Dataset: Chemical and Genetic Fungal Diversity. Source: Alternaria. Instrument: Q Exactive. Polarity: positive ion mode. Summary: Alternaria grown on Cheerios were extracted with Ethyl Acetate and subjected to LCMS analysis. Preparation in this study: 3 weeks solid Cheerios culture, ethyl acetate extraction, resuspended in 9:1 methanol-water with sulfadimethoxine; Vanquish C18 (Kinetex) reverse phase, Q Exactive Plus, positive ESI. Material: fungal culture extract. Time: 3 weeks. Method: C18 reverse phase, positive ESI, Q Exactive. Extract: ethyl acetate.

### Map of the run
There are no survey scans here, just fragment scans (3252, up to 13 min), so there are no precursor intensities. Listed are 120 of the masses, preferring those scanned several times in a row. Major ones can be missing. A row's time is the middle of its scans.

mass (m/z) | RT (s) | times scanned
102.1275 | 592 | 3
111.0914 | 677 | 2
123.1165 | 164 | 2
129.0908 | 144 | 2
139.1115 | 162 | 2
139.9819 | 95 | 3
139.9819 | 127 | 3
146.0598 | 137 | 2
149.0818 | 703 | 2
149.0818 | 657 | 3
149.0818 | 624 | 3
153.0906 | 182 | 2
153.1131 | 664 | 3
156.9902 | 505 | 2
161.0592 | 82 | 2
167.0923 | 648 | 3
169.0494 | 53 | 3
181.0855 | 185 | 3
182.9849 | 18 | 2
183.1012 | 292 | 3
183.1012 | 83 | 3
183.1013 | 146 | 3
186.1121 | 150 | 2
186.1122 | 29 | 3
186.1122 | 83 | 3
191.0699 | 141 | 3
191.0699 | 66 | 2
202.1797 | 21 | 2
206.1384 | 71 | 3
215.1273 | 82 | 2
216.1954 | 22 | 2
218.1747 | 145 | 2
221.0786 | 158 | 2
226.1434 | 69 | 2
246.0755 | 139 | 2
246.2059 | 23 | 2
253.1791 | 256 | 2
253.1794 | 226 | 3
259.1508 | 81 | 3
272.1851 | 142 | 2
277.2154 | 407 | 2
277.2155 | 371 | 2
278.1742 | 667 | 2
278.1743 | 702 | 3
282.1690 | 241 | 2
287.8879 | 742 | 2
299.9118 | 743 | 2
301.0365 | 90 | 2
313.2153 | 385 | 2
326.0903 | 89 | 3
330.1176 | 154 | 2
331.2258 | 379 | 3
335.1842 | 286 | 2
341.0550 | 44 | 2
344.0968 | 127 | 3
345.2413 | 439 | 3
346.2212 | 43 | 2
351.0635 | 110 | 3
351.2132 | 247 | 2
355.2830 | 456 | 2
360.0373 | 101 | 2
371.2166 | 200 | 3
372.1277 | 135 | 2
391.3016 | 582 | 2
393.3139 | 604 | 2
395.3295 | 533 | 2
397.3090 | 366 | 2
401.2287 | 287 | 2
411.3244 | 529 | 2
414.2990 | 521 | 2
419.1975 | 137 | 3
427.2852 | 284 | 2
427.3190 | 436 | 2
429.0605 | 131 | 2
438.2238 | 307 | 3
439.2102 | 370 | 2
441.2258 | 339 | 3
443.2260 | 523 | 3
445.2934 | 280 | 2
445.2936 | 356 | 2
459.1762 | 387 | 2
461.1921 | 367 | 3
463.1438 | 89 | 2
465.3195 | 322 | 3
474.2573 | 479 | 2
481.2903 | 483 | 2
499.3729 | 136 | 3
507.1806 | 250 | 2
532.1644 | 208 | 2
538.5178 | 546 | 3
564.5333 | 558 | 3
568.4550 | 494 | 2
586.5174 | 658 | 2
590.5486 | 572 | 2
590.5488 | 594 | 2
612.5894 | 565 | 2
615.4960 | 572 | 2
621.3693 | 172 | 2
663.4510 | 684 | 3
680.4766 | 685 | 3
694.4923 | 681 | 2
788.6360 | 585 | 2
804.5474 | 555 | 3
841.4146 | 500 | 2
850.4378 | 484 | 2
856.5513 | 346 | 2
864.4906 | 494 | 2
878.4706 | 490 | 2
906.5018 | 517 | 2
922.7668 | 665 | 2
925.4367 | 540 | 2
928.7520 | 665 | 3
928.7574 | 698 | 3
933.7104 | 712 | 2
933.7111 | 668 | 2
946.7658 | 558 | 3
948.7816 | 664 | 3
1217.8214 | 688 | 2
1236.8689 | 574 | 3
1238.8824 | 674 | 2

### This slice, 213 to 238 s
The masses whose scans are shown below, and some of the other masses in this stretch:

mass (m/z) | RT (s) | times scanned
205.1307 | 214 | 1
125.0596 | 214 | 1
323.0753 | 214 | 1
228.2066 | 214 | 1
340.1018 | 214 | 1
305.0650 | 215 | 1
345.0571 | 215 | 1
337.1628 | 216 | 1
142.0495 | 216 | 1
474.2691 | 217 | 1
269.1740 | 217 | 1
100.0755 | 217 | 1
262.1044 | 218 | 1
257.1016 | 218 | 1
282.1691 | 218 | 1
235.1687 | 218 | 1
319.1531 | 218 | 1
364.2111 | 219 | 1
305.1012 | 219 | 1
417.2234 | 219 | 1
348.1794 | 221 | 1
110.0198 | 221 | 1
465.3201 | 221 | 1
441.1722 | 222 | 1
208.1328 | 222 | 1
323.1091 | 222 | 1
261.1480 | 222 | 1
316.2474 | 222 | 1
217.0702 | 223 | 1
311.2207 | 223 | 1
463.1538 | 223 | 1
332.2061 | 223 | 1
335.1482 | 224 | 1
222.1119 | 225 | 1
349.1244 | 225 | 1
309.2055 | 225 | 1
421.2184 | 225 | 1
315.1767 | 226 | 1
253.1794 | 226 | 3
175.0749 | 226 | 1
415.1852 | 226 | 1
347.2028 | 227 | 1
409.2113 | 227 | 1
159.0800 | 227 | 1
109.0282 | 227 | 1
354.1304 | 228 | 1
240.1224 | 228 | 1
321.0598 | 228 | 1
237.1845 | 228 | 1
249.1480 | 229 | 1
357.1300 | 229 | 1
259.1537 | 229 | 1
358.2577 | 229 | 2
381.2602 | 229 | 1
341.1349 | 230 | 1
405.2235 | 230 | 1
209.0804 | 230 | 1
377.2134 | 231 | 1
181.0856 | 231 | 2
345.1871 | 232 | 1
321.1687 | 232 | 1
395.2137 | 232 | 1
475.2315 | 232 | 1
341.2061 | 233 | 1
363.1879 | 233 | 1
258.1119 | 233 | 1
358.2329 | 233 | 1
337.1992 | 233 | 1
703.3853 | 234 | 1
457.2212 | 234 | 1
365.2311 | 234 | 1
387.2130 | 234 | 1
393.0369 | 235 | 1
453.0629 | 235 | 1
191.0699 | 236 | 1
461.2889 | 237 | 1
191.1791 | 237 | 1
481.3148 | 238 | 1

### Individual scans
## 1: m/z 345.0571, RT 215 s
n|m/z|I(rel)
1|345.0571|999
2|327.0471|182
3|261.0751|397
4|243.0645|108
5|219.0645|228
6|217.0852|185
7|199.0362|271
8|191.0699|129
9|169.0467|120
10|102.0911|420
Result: Likely formula C15H14O8 ([M+Na]+, ion C15H14NaO8+). A better scan would help confirm this.

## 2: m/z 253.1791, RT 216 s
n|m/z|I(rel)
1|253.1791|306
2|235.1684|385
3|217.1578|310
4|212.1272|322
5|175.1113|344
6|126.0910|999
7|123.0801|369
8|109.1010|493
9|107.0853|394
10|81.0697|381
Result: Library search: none. Formula: undetermined. Mass differences fit H2O to 235.1684, 2 H2O to 217.1578. Fragments with one fitting formula: 123.0801 C8H11O+, 109.1010 C8H13+, 107.0853 C8H11+, 81.0697 C6H9+.

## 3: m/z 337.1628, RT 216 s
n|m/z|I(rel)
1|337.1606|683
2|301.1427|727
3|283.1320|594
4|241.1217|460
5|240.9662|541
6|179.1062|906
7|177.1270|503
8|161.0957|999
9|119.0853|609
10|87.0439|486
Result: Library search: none. Tentative formulas, best first: C18H25O6+, score 0.83. The first would be C18H24O6 as [M+H]+. If C18H25O6+: fragments: 301.1427 C18H21O4+, 179.1062 C11H15O2+, 161.0957 C11H13O+. Mass differences fit 2 H2O to 301.1427, 3 H2O to 283.1320.

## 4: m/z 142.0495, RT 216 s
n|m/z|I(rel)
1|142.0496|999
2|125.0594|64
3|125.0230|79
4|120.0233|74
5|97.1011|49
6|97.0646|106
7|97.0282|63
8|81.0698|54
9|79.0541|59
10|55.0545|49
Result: The ion is C6H8NO3+. A better scan would help confirm this.

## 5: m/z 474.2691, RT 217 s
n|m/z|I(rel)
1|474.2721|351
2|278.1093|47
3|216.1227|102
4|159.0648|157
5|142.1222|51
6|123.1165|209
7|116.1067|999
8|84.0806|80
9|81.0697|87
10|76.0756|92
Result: Peaks explained: 216.1227 C10H18NO4+, 159.0648 C7H11O4+, 123.1165 C9H15+, 116.1067 C6H14NO+. Best ion formula, uncertain: C23H40NO9+.

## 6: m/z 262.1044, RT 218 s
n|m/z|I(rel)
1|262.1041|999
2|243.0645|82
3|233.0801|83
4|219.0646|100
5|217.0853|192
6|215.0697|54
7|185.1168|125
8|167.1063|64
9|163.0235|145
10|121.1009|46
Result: Fragment formulas: 185.1168 C10H17O3+, 167.1063 C10H15O2+. Likely formula C12H17NO4 ([M+Na]+, ion C12H17NNaO4+).

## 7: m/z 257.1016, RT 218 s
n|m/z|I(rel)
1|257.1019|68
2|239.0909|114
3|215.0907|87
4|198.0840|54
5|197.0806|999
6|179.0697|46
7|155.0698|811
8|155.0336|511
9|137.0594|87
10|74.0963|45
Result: Fragment formulas: 239.0909 C12H15O5+, 197.0806 C10H13O4+, 155.0698 C8H11O3+, 155.0336 C7H7O4+. Likely formula C12H16O6 ([M+H]+, ion C12H17O6+).

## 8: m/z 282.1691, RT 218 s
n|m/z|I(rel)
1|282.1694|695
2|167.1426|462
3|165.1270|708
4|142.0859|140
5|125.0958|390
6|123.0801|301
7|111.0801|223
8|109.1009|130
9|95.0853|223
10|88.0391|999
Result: Peaks explained: 167.1426 C11H19O+, 165.1270 C11H17O+, 125.0958 C8H13O+, 123.0801 C8H11O+, 95.0853 C7H11+, 88.0391 C3H6NO2+. The ion is C15H24NO4+. Class: Carboxylic acids and derivatives.

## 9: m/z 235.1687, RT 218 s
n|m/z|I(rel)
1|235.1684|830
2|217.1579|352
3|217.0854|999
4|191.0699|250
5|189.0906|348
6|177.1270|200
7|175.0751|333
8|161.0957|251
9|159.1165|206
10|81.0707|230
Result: Assigned product ions: 217.1579 C15H21O+, 161.0957 C11H13O+, 159.1165 C12H15+. The ion is C15H23O2+.
Structure candidates for C15H22O2 [M+H]+, most likely first: Valerenic acid, CC(=CC1CCC(C)C2CCC(C)=C12)C(=O)O 11%; other 89%

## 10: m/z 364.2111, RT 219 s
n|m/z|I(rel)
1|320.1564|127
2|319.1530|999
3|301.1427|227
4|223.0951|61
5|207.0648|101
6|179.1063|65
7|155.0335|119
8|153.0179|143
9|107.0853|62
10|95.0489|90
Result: Assigned ions: 319.1530 C18H23O5+, 301.1427 C18H21O4+, 155.0335 C7H7O4+, 153.0179 C7H5O4+. The ion is C20H30NO5+.

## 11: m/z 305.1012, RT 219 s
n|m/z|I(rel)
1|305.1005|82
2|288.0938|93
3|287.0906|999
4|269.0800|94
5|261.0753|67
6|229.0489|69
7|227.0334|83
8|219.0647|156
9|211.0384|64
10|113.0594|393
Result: Fragments: 287.0906 C16H15O5+, 219.0647 C12H11O4+, 113.0594 C6H9O2+. Likely formula C16H16O6 ([M+H]+, ion C16H17O6+).

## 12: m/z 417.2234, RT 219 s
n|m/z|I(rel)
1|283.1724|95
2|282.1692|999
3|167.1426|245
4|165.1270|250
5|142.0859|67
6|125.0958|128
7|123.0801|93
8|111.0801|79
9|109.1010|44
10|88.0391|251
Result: Best ion formula, uncertain: C22H34NaO6+. A better scan would help confirm this. Much of the strong signal is not assigned to this ion.

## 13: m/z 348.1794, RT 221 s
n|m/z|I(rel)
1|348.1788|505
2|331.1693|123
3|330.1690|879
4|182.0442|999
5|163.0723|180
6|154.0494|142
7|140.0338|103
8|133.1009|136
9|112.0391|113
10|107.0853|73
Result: Likely formula C19H25NO5 ([M+H]+, ion C19H26NO5+).

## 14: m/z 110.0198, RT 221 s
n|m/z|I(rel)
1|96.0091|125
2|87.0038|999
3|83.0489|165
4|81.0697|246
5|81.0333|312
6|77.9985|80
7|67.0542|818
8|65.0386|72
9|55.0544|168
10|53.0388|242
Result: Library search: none. Formula: undetermined. Fragments with one fitting formula: 65.0386 C5H5+.

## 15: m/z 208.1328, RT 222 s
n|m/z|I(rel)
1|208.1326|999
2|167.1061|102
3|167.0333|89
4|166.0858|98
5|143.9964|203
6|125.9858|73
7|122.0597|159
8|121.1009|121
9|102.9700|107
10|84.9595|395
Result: Fragments: 167.1061 C10H15O2+, 166.0858 C9H12NO2+, 122.0597 C7H8NO+. The ion is C12H18NO2+.

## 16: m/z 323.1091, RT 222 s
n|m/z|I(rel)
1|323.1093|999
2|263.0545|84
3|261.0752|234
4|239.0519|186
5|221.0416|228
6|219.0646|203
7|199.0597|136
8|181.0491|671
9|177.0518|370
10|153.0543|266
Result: Assigned product ions: 181.0491 C9H9O4+, 177.0518 C8H10NaO3+, 153.0543 C8H9O3+. Likely formula C14H20O7 ([M+Na]+, ion C14H20NaO7+).

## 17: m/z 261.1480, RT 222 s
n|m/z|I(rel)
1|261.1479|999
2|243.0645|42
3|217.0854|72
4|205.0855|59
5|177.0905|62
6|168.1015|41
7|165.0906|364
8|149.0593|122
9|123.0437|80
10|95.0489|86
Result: Fragment formulas: 165.0906 C10H13O2+, 149.0593 C9H9O2+, 123.0437 C7H7O2+, 95.0489 C6H7O+. The ion is C16H21O3+.

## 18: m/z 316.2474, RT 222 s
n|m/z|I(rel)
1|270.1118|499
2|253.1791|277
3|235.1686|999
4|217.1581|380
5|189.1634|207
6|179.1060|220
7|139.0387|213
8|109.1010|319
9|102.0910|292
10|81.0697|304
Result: Fragments: 253.1791 C15H25O3+, 235.1686 C15H23O2+, 217.1581 C15H21O+, 139.0387 C7H7O3+, 109.1010 C8H13+, 81.0697 C6H9+. The ion is C17H34NO4+.

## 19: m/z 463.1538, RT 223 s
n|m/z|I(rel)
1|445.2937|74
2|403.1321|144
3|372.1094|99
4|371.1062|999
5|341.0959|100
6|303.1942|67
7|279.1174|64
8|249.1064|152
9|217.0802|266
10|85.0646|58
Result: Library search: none. Formula: undetermined. Mass differences fit C2H4O2 to 403.1321. Fragments with one fitting formula: 85.0646 C5H9O+.

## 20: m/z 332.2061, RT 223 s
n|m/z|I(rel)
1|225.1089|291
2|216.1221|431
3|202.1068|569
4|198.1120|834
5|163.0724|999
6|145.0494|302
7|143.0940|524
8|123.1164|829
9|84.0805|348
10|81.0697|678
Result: Best ion formula, uncertain: C16H30NO6+. A better scan would help confirm this.

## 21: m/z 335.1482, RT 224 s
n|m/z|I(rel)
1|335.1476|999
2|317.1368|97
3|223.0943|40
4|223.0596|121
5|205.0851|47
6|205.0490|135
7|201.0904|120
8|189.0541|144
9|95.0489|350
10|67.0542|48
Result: Fragments: 205.0490 C11H9O4+, 189.0541 C11H9O3+, 95.0489 C6H7O+. Likely formula C18H22O6 ([M+H]+, ion C18H23O6+).

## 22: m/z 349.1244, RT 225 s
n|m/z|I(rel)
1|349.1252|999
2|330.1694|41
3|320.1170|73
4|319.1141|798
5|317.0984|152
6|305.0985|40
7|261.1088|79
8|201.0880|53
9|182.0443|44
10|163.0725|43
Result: Assigned product ions: 319.1141 C15H20NaO6+, 317.0984 C15H18NaO6+, 305.0985 C14H18NaO6+, 261.1088 C13H18NaO4+, 201.0880 C11H14NaO2+, 163.0725 C8H12NaO2+. Likely formula C16H22O7 ([M+Na]+, ion C16H22NaO7+).

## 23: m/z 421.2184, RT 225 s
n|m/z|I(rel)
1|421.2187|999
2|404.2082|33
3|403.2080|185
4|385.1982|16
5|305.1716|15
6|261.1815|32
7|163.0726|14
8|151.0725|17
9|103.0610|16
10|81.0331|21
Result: Assigned product ions: 403.2080 C21H32NaO6+, 261.1815 C15H26NaO2+. Likely formula C21H34O7 ([M+Na]+, ion C21H34NaO7+).

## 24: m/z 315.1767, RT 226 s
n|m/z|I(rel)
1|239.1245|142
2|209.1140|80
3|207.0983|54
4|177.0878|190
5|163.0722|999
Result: The ion is C12H23N6O4+. This ion alone may not settle the call.

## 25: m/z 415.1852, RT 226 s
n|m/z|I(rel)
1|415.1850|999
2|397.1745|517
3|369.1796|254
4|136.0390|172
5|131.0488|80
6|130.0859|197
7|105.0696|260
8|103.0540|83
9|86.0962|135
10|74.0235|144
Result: Peaks explained: 397.1745 C22H25N2O5+, 369.1796 C21H25N2O4+, 136.0390 C7H6NO2+, 130.0859 C6H12NO2+, 105.0696 C8H9+, 74.0235 C2H4NO2+. Likely formula C22H26N2O6 ([M+H]+, ion C22H27N2O6+).

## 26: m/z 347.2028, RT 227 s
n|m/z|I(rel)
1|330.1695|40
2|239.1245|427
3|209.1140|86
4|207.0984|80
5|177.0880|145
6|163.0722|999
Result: Fragments: 177.0880 C7H9N6+, 163.0722 C6H7N6+. Tentatively COCNc1nc(N(COC)COC)nc(N(COC)COC)n1 (C13H26N6O5, [M+H]+). Class: Triazines.
Structure candidates for C13H26N6O5 [M+H]+, most likely first: COCNc1nc(N(COC)COC)nc(N(COC)COC)n1 69%; other 31%

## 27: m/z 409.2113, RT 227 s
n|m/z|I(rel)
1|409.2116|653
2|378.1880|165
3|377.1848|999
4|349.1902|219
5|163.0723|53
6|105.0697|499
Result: Likely formula C24H28N2O4 ([M+H]+, ion C24H29N2O4+).

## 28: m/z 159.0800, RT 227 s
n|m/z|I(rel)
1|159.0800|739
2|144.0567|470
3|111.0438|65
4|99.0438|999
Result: Best ion formula, uncertain: C11H11O+.

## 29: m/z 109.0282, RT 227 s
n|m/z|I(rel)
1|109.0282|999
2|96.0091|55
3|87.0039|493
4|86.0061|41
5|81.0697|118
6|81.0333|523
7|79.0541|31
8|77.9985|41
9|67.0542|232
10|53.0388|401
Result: Peaks explained: 81.0333 C5H5O+, 53.0388 C4H5+. Tentatively 5-Hydroxymethyl-2-furancarboxaldehyde, O=Cc1ccc(CO)o1 or a related isomer (C6H6O3, [M+H-H2O]+).
Structure candidates, most likely first: 5-Hydroxymethyl-2-furancarboxaldehyde, O=Cc1ccc(CO)o1 as [M+H-H2O]+ 27%; 1,4-benzoquinone, O=C1C=CC(=O)C=C1 as [M+H]+ 4%; other 69%

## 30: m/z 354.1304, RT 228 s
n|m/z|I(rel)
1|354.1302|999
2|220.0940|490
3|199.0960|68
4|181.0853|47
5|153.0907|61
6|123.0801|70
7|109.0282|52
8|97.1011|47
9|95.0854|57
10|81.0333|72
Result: Best ion formula, uncertain: C14H25ClNO7+. A better scan would help confirm this.

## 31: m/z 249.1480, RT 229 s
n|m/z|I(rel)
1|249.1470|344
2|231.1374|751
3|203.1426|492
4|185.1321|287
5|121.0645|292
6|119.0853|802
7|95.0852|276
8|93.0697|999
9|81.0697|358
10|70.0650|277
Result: Assigned product ions: 231.1374 C15H19O2+, 203.1426 C14H19O+, 121.0645 C8H9O+, 119.0853 C9H11+, 93.0697 C7H9+, 81.0697 C6H9+. The ion is best explained as C15H21O3+.

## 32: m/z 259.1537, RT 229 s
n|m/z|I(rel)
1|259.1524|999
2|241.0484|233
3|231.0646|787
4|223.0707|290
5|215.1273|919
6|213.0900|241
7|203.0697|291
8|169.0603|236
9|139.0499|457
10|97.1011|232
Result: Likely formula C13H22O5 ([M+H]+, ion C13H23O5+). A better scan would help confirm this.

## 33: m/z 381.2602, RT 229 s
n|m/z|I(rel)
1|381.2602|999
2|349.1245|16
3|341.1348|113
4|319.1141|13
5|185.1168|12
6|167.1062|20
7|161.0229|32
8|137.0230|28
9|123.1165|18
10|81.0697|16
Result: Best ion formula, uncertain: C20H38NaO5+. A better scan would help confirm this.

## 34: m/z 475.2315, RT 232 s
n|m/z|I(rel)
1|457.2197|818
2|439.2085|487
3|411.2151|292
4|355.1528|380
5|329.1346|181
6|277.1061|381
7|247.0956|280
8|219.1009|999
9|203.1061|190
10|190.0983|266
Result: Fragments: 457.2197 C26H33O7+, 277.1061 C15H17O5+, 219.1009 C13H15O3+. Best ion formula, uncertain: C26H35O8+.

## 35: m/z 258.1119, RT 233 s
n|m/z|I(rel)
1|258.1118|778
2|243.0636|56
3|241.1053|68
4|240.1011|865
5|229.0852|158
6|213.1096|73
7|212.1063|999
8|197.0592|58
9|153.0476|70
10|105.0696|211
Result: Assigned product ions: 240.1011 C15H14NO2+, 229.0852 C14H13O3+, 212.1063 C14H14NO+, 105.0696 C8H9+. Likely formula C15H15NO3 ([M+H]+, ion C15H16NO3+).

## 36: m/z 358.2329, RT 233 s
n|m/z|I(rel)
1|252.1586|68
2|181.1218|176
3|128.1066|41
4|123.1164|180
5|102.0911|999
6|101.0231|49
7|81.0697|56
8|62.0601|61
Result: Assigned product ions: 252.1586 C14H22NO3+, 181.1218 C11H17O2+, 123.1164 C9H15+, 102.0911 C5H12NO+, 81.0697 C6H9+, 62.0601 C2H8NO+. Likely formula C17H28N2O5 ([M+NH4]+, ion C17H32N3O5+).

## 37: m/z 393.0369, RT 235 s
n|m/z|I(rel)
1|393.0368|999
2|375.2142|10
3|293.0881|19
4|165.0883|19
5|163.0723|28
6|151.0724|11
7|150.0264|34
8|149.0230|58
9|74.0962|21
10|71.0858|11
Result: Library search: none. Formula: undetermined. Fragments with one fitting formula: 74.0962 C4H12N+, 71.0858 C5H11+.

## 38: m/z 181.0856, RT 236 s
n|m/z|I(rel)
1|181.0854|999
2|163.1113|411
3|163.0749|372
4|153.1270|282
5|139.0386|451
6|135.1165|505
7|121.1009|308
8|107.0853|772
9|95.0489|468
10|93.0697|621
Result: The ion is C10H13O3+.

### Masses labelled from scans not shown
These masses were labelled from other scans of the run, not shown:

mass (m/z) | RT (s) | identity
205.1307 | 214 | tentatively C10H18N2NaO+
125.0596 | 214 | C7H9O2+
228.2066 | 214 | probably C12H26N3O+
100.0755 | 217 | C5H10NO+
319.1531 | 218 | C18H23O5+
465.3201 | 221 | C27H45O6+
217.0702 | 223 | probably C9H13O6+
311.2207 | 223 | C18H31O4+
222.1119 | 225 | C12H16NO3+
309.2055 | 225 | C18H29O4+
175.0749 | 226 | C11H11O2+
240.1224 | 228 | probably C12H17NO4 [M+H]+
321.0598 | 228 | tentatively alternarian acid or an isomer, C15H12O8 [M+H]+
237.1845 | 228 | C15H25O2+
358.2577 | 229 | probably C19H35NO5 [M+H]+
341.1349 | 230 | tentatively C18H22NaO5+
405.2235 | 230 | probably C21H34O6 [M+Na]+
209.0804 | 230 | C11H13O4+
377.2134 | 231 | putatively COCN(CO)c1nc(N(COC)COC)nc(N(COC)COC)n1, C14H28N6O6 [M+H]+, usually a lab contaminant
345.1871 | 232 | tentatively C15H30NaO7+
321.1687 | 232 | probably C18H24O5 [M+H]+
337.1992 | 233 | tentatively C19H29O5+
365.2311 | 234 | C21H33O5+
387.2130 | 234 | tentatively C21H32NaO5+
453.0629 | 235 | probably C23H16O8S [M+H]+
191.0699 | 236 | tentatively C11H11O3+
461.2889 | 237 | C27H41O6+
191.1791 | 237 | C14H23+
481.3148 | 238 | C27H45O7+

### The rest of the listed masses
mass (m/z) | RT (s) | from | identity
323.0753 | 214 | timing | probably [M+H]+ of the molecule that gives 345.0571 (C15H14O8)
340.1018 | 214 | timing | probably [M+NH4]+ of the molecule that gives 345.0571 (C15H14O8)
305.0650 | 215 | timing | probably [M+H-H2O]+ of the molecule that gives 345.0571 (C15H14O8)
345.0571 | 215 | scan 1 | probably C15H14O8 [M+Na]+
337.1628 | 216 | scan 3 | unknown
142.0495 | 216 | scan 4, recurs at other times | probably C6H8NO3+ (perhaps background, or a peak's tail)
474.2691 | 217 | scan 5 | tentatively C23H40NO9+
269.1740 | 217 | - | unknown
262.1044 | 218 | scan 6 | probably C12H17NO4 [M+Na]+
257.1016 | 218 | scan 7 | probably C12H16O6 [M+H]+
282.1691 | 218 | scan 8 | C15H24NO4+
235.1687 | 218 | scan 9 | C15H23O2+
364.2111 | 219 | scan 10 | C20H30NO5+
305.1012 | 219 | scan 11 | probably C16H16O6 [M+H]+
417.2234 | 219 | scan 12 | tentatively C22H34NaO6+ (the spectrum may be mixed)
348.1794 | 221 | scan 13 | probably C19H25NO5 [M+H]+
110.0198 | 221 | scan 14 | unknown
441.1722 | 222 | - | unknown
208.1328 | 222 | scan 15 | probably C12H18NO2+
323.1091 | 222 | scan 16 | probably C14H20O7 [M+Na]+
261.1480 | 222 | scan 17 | C16H21O3+
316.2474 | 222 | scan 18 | C17H34NO4+
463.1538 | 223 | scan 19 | unknown
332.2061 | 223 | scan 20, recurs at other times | tentatively C16H30NO6+ (perhaps background, or a peak's tail)
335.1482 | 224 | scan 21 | probably C18H22O6 [M+H]+
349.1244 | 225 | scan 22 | probably C16H22O7 [M+Na]+
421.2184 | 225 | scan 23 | probably C21H34O7 [M+Na]+
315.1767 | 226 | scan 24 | probably C12H23N6O4+
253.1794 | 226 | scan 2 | unknown
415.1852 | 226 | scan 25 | probably C22H26N2O6 [M+H]+
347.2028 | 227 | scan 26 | tentatively COCNc1nc(N(COC)COC)nc(N(COC)COC)n1, C13H26N6O5 [M+H]+, usually a lab contaminant
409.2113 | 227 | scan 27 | probably C24H28N2O4 [M+H]+
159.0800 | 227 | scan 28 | tentatively C11H11O+
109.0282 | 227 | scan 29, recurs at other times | tentatively 5-Hydroxymethyl-2-furancarboxaldehyde or an isomer, C6H6O3 [M+H-H2O]+ (perhaps background, or a peak's tail)
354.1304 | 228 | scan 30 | tentatively C14H25ClNO7+
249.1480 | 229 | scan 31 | C15H21O3+
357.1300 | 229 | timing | probably [M+Na]+ of the molecule that gives 335.1482 (C18H22O6)
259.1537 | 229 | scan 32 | probably C13H22O5 [M+H]+
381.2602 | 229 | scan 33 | tentatively C20H38NaO5+
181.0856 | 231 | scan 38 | C10H13O3+
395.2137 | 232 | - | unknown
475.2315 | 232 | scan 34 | tentatively C26H35O8+
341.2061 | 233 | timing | probably [M+H]+ of the molecule that gives 358.2329 (C17H28N2O5)
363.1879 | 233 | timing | probably [M+Na]+ of the molecule that gives 358.2329 (C17H28N2O5)
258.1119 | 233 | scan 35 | probably C15H15NO3 [M+H]+
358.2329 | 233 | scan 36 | probably C17H28N2O5 [M+NH4]+
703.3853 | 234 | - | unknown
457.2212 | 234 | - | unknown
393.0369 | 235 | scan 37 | unknown

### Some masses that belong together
- At 215 s, 4 masses probably come from one molecule, C15H14O8: 345.0571 [M+Na]+, 323.0753 [M+H]+, 340.1018 [M+NH4]+ and 305.0650 [M+H-H2O]+.
- At 224 s, 2 masses probably come from one molecule, C18H22O6: 335.1482 [M+H]+ and 357.1300 [M+Na]+.
- At 233 s, 3 masses probably come from one molecule, C17H28N2O5: 358.2329 [M+NH4]+, 341.2061 [M+H]+ and 363.1879 [M+Na]+.